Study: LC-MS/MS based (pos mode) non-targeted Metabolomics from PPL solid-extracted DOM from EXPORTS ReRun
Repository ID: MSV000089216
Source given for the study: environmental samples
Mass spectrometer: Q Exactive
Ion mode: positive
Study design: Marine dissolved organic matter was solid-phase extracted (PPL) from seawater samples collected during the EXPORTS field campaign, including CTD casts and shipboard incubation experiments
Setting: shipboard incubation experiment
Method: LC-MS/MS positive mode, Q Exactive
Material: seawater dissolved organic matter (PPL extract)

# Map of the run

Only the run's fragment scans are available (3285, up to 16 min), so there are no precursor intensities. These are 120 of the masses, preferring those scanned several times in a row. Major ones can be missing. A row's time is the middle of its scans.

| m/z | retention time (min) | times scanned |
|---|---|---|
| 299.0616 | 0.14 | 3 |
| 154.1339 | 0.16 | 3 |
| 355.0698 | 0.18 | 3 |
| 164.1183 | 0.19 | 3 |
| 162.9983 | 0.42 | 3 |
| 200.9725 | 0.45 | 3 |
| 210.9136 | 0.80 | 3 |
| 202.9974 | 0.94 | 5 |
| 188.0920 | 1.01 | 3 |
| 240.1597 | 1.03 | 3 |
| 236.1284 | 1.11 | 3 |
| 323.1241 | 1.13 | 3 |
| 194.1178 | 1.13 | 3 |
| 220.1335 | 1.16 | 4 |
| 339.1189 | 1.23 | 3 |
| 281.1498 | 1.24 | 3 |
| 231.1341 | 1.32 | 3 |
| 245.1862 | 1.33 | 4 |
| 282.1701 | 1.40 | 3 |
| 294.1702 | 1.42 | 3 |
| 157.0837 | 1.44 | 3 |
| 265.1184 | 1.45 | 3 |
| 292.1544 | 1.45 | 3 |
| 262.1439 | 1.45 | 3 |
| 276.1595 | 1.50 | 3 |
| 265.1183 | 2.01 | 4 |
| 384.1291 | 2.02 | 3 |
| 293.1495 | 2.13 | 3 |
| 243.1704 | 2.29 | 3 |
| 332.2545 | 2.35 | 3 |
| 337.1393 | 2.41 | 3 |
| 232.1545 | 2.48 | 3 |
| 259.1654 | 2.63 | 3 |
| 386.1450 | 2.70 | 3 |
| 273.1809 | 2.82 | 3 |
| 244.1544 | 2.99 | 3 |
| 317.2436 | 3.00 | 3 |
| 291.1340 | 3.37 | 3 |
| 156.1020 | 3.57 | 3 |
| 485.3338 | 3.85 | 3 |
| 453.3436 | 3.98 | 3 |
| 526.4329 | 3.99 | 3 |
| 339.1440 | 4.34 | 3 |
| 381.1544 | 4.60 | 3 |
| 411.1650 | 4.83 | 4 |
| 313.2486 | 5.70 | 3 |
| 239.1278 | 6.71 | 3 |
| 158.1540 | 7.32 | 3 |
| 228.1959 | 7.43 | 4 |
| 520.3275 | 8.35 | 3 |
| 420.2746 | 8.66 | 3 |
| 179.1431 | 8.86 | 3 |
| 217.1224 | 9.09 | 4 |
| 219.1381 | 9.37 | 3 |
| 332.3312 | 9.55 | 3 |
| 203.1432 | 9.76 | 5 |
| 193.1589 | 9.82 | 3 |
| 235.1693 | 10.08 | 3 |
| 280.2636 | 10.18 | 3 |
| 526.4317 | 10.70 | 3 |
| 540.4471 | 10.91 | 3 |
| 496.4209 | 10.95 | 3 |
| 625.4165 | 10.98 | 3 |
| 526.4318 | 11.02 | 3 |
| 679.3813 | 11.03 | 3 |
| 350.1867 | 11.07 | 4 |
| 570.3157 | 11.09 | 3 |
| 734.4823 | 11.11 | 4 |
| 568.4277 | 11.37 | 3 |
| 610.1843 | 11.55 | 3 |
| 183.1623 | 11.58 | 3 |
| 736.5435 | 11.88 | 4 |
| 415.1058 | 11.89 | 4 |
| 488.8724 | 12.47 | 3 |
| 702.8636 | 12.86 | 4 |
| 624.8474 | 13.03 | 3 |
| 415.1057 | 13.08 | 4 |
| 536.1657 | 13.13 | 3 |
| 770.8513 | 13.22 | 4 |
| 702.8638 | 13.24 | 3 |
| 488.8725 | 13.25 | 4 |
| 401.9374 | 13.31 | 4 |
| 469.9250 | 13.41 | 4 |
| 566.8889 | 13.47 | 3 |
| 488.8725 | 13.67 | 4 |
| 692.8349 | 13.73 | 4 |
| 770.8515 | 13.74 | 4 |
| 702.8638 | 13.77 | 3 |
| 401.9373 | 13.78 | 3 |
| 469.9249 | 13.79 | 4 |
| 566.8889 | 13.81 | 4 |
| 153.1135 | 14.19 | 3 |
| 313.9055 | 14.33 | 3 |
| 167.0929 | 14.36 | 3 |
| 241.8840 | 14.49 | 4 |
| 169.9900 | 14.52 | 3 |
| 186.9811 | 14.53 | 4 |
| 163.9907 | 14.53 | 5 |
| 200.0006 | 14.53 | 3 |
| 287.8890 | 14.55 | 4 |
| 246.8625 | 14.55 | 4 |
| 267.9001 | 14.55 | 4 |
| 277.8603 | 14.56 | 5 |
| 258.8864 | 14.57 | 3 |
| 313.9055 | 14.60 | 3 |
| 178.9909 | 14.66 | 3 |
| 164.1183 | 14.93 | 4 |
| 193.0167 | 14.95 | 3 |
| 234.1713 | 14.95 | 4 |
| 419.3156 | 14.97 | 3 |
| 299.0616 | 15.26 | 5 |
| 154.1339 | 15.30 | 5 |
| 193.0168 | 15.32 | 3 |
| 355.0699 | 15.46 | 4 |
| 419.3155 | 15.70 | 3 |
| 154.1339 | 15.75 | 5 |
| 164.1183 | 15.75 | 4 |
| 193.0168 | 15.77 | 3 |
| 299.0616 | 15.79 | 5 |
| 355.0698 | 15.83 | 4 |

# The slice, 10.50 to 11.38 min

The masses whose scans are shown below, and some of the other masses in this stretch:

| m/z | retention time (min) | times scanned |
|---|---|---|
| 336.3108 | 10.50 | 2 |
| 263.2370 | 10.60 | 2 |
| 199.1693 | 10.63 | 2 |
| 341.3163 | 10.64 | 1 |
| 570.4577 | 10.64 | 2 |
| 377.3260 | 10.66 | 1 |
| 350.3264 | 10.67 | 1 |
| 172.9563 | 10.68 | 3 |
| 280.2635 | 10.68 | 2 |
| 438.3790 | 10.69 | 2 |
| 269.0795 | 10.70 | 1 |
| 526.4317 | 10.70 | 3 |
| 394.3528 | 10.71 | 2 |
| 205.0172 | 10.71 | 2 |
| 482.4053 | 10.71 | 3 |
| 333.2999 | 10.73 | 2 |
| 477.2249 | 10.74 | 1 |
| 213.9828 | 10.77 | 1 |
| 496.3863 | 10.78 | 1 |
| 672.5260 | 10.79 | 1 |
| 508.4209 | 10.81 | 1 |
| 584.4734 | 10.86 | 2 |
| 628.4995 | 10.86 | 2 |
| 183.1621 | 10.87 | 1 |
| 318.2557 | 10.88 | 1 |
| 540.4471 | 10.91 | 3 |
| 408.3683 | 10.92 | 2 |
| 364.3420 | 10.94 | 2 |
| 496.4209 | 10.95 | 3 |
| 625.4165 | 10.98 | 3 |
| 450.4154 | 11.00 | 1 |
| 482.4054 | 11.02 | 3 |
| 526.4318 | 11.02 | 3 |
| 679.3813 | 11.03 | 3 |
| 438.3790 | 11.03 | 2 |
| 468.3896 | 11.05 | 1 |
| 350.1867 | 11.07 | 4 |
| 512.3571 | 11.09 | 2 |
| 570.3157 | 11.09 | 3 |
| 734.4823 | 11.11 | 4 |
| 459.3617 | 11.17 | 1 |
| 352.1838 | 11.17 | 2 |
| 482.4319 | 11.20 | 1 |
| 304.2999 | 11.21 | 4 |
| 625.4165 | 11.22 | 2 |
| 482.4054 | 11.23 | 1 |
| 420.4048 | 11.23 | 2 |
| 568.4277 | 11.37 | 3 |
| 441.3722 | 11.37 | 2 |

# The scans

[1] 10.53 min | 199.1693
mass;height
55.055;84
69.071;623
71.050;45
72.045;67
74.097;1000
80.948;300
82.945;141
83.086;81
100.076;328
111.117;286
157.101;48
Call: Ion formula C12H23O2+; adduct and structure open. Some main peaks are unassigned, so the spectrum may be mixed.

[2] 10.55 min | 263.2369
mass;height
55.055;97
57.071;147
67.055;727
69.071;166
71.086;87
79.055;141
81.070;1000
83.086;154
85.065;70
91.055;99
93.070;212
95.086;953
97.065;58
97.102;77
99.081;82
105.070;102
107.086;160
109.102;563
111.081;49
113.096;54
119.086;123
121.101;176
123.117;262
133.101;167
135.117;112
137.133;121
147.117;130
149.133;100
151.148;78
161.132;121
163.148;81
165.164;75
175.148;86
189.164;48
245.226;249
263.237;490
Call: Ion formula C18H31O+; adduct and structure open.
Annotated peaks:
263.237 = precursor
245.226 = C18H29+ loss of H2O
189.164 = C14H21+ loss of C4H10O
175.148 = C13H19+ loss of C5H12O
165.164 = C12H21+ loss of C6H10O
163.148 = C12H19+
161.132 = C12H17+
151.148 = C11H19+
149.133 = C11H17+
147.117 = C11H15+
137.133 = C10H17+
135.117 = C10H15+
133.101 = C10H13+
123.117 = C9H15+
121.101 = C9H13+
119.086 = C9H11+
113.096 = C7H13O+
111.081 = C7H11O+
109.102 = C8H13+
107.086 = C8H11+
105.070 = C8H9+
99.081 = C6H11O+
97.102 = C7H13+
97.065 = C6H9O+
95.086 = C7H11+
93.070 = C7H9+
91.055 = C7H7+
85.065 = C5H9O+
83.086 = C6H11+
81.070 = C6H9+
79.055 = C6H7+
71.086 = C5H11+
69.071 = C5H9+
67.055 = C5H7+
57.071 = C4H9+
55.055 = C4H7+

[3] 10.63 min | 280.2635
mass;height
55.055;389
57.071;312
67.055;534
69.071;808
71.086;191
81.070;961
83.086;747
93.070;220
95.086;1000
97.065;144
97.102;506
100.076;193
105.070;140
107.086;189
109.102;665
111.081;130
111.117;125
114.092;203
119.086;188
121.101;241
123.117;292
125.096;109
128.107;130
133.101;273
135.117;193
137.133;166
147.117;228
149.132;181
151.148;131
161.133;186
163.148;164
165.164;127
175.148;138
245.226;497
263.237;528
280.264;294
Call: A weak lead: FA 18:2 amide, C18H33NO, [M+H]+.
Annotated peaks:
280.264 = precursor
263.237 = C18H31O+ loss of NH3
245.226 = C18H29+ loss of H2O + NH3
165.164 = C12H21+
163.148 = C12H19+
151.148 = C11H19+
149.132 = C11H17+
147.117 = C11H15+
137.133 = C10H17+
135.117 = C10H15+
133.101 = C10H13+
128.107 = C7H14NO+
125.096 = C8H13O+
123.117 = C9H15+
121.101 = C9H13+
119.086 = C9H11+
114.092 = C6H12NO+
111.117 = C8H15+
111.081 = C7H11O+
109.102 = C8H13+
107.086 = C8H11+
105.070 = C8H9+
100.076 = C5H10NO+
97.102 = C7H13+
97.065 = C6H9O+
95.086 = C7H11+
93.070 = C7H9+
83.086 = C6H11+
81.070 = C6H9+
71.086 = C5H11+
69.071 = C5H9+
67.055 = C5H7+
57.071 = C4H9+
55.055 = C4H7+

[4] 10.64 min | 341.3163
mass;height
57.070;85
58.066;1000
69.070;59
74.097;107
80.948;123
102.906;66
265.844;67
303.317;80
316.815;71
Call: Tentative composition C20H41N2O2+.
Annotated peaks:
74.097 = C4H12N+
69.070 = C5H9+
58.066 = C3H8N+
57.070 = C4H9+
Possible structures for C20H40N2O2 [M+H]+ (probability):
CC(C)CCC(CC(=O)NCCCN(C)C)C1CCOC(C)(C)C1: 21%
other: 79%

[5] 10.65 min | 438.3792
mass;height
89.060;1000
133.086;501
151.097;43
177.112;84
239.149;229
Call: Likely formula C23H48O6 ([M+NH4]+, ion C23H52NO6+).
Annotated peaks:
239.149 = C10H23O6+
151.097 = C6H15O4+
Possible structures for C23H48O6 [M+NH4]+ (probability):
2-[2-[2-[2-(2-tridecoxyethoxy)ethoxy]ethoxy]ethoxy]ethanol, CCCCCCCCCCCCCOCCOCCOCCOCCOCCO: 20%
CCCCCCCCCCCC(C)OCCOCCOCCOCCOCCO (in silico): 11%
other: 69%

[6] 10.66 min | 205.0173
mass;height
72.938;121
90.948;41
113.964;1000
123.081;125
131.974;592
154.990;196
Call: Likely inorganic or metal-containing ion.

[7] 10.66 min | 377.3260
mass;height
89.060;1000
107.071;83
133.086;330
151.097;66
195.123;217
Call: [M+H]+ of C21H44O5; a weak lead is 2-[2-[2-(2-tridecoxyethoxy)ethoxy]ethoxy]ethanol, CCCCCCCCCCCCCOCCOCCOCCOCCO or something close to it.
Annotated peaks:
195.123 = C8H19O5+
151.097 = C6H15O4+
107.071 = C4H11O3+

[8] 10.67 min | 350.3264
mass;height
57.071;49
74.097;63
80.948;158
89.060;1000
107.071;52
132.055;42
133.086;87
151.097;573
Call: [M+NH4]+ of C19H40O4; a weak lead is 2-[2-(2-tridecoxyethoxy)ethoxy]ethanol, CCCCCCCCCCCCCOCCOCCOCCO or something close to it. Likely class: Organooxygen compounds.
Annotated peaks:
151.097 = C6H15O4+
107.071 = C4H11O3+
57.071 = C4H9+

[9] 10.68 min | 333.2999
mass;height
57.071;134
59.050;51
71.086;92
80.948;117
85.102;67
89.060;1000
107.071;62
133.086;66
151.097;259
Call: Elutes with scan 8, and the two masses fit one molecule, C19H40O4, as [M+NH4]+ there and [M+H]+ here. [M+H]+ of C19H40O4; a weak lead is 2-[2-(2-tridecoxyethoxy)ethoxy]ethanol, CCCCCCCCCCCCCOCCOCCOCCO or something close to it. Likely class: Organooxygen compounds.
Annotated peaks:
151.097 = C6H15O4+
107.071 = C4H11O3+
85.102 = C6H13+
71.086 = C5H11+
59.050 = C3H7O+
57.071 = C4H9+

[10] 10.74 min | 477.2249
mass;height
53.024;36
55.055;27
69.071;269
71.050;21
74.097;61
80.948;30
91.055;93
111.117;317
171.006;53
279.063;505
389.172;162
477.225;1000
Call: [M+Na]+ of C27H34O6; a weak lead is CC(C)C(=O)OCC(C)(C)C(OC(=O)c1ccccc1C(=O)OCc1ccccc1)C(C)C or something close to it.
Annotated peaks:
477.225 = precursor
279.063 = C15H12NaO4+
111.117 = C8H15+
91.055 = C7H7+
71.050 = C4H7O+
69.071 = C5H9+
55.055 = C4H7+

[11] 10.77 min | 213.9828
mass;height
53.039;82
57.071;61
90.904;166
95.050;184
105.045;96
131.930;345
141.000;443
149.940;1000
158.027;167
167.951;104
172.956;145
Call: Likely inorganic or metal-containing ion. A better scan would help confirm this.

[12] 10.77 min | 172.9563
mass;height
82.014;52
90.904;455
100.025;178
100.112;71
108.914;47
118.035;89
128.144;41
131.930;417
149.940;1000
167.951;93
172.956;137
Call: Likely inorganic or metal-containing ion.

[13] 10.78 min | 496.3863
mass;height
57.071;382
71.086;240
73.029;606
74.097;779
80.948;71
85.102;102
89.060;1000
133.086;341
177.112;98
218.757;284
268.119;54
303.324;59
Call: Tentative composition C25H54NO8+. A better scan would help confirm this.
Annotated peaks:
177.112 = C8H17O4+
133.086 = C6H13O3+
89.060 = C4H9O2+
85.102 = C6H13+
73.029 = C3H5O2+
71.086 = C5H11+
57.071 = C4H9+

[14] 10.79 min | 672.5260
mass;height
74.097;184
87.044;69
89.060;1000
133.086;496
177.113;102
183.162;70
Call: [M+NH4]+ of C34H70O11; probably CCCCCCCCCCCCCCOCCOCCOCCOCCOCCOCCOCCOCCOCCOCCO or a near isomer. Likely class: Organooxygen compounds.
Annotated peaks:
177.113 = C8H17O4+
133.086 = C6H13O3+
89.060 = C4H9O2+
87.044 = C4H7O2+

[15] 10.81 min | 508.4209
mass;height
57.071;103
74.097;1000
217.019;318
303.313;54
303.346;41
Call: Tentative composition C27H58NO7+. Another ion of the same compound would help confirm this.
Annotated peaks:
74.097 = C4H12N+
57.071 = C4H9+

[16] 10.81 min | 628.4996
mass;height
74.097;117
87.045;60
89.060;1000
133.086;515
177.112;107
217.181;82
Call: [M+NH4]+ of C32H66O10; a weak lead is CCCCCCCCCCCCCCOCCOCCOCCOCCOCCOCCOCCOCCOCCO or something close to it.
Annotated peaks:
217.181 = C12H25O3+
177.112 = C8H17O4+
133.086 = C6H13O3+
89.060 = C4H9O2+
87.045 = C4H7O2+

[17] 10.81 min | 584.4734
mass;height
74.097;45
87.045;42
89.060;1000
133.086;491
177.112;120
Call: [M+NH4]+ of C30H62O9; a weak lead is CCCCCCCCCCCCCCOCCOCCOCCOCCOCCOCCOCCOCCO or something close to it.
Annotated peaks:
177.112 = C8H17O4+
133.086 = C6H13O3+
89.060 = C4H9O2+
87.045 = C4H7O2+

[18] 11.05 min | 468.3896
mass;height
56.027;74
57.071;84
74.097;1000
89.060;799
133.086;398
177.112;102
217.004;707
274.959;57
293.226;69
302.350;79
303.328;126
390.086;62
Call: Tentative composition C24H54NO7+. This spectrum alone may not be enough to confirm it.
Annotated peaks:
57.071 = C4H9+

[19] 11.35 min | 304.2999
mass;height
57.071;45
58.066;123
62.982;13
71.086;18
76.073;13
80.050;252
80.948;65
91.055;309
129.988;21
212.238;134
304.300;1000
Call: [M]+ of C21H38N; probably Benzododecinium, CCCCCCCCCCCC[N+](C)(C)Cc1ccccc1 or a near isomer.
Annotated peaks:
304.300 = precursor
212.238 = C14H30N+ loss of C7H8
91.055 = C7H7+
80.050 = C5H6N+
71.086 = C5H11+
58.066 = C3H8N+
57.071 = C4H9+

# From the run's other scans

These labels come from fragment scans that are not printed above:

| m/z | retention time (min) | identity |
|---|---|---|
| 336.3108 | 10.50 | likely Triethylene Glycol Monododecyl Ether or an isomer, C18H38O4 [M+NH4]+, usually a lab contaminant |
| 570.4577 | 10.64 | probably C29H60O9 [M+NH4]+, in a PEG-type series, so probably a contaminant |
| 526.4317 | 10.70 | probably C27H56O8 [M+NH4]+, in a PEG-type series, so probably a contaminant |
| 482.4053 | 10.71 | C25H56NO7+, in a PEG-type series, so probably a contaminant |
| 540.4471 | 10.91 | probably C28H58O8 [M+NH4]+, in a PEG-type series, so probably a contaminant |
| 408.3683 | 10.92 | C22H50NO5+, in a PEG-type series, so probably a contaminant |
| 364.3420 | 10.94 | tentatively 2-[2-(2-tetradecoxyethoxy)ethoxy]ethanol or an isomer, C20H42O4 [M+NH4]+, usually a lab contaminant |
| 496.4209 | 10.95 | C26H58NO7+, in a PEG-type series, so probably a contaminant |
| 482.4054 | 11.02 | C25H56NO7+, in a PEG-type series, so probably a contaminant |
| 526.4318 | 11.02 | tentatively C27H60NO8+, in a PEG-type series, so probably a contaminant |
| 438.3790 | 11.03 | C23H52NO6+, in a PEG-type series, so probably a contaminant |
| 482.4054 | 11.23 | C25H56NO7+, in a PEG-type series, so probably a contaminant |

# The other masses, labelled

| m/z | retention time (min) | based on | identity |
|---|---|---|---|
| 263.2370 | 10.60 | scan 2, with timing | probably [M+H-NH3]+ of the molecule that gives 280.2635 (tentatively FA 18:2 amide) |
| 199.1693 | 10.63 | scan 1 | probably C12H23O2+ (the spectrum may be mixed) |
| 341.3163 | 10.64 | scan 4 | tentatively C20H41N2O2+ |
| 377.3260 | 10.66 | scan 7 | tentatively 2-[2-[2-(2-tridecoxyethoxy)ethoxy]ethoxy]ethanol or an isomer, C21H44O5 [M+H]+, usually a lab contaminant |
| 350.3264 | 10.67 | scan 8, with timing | probably [M+NH4]+ of the molecule that gives 333.2999 (tentatively 2-[2-(2-tridecoxyethoxy)ethoxy]ethanol or an isomer), usually a lab contaminant |
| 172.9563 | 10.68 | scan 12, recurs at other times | probably an inorganic or metal-containing ion (perhaps background, or a peak's tail) |
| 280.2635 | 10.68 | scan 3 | tentatively FA 18:2 amide, C18H33NO [M+H]+ |
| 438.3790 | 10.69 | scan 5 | probably C23H48O6 [M+NH4]+, in a PEG-type series, so probably a contaminant |
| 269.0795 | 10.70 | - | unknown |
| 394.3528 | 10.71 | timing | probably [M+NH4]+ of the molecule that gives 377.3260 (C21H44O5), usually a lab contaminant |
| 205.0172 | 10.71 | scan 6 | probably an inorganic or metal-containing ion |
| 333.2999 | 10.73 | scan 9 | tentatively 2-[2-(2-tridecoxyethoxy)ethoxy]ethanol or an isomer, C19H40O4 [M+H]+, usually a lab contaminant |
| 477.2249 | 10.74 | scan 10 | tentatively CC(C)C(=O)OCC(C)(C)C(OC(=O)c1ccccc1C(=O)OCc1ccccc1)C(C)C or an isomer, C27H34O6 [M+Na]+, usually a lab contaminant |
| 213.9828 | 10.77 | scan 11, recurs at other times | probably an inorganic or metal-containing ion (perhaps background, or a peak's tail) |
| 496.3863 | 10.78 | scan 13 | tentatively C25H54NO8+ |
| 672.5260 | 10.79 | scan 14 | likely CCCCCCCCCCCCCCOCCOCCOCCOCCOCCOCCOCCOCCOCCOCCO or an isomer, C34H70O11 [M+NH4]+, usually a lab contaminant |
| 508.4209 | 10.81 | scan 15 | tentatively C27H58NO7+ |
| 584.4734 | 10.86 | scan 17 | tentatively CCCCCCCCCCCCCCOCCOCCOCCOCCOCCOCCOCCOCCO or an isomer, C30H62O9 [M+NH4]+, usually a lab contaminant |
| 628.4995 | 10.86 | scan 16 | tentatively CCCCCCCCCCCCCCOCCOCCOCCOCCOCCOCCOCCOCCOCCO or an isomer, C32H66O10 [M+NH4]+, usually a lab contaminant |
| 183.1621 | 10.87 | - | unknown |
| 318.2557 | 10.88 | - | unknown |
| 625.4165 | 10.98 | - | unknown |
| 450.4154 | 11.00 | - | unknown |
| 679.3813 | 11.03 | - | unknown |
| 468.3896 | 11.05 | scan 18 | tentatively C24H54NO7+ |
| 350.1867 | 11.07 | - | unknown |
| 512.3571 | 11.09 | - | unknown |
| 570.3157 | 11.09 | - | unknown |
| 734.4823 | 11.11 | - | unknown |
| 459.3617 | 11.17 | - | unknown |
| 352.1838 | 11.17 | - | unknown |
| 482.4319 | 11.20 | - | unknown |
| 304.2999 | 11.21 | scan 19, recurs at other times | likely Benzododecinium or an isomer, C21H38N [M]+, usually a lab contaminant (perhaps background, or a peak's tail) |
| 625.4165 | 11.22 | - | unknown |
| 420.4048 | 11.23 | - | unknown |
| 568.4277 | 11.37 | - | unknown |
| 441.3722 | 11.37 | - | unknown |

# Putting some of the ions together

- At 10.66 min, 2 masses probably come from one molecule, tentatively 2-[2-[2-(2-tridecoxyethoxy)ethoxy]ethoxy]ethanol or an isomer (C21H44O5), usually a lab contaminant: 377.3260 [M+H]+ and 394.3528 [M+NH4]+.
- At 10.68 min, 2 masses probably come from one molecule, tentatively FA 18:2 amide (C18H33NO): 280.2635 [M+H]+ and 263.2370 [M+H-NH3]+.
- At 10.73 min, 2 masses probably come from one molecule, tentatively 2-[2-(2-tridecoxyethoxy)ethoxy]ethanol or an isomer (C19H40O4), usually a lab contaminant: 333.2999 [M+H]+ and 350.3264 [M+NH4]+.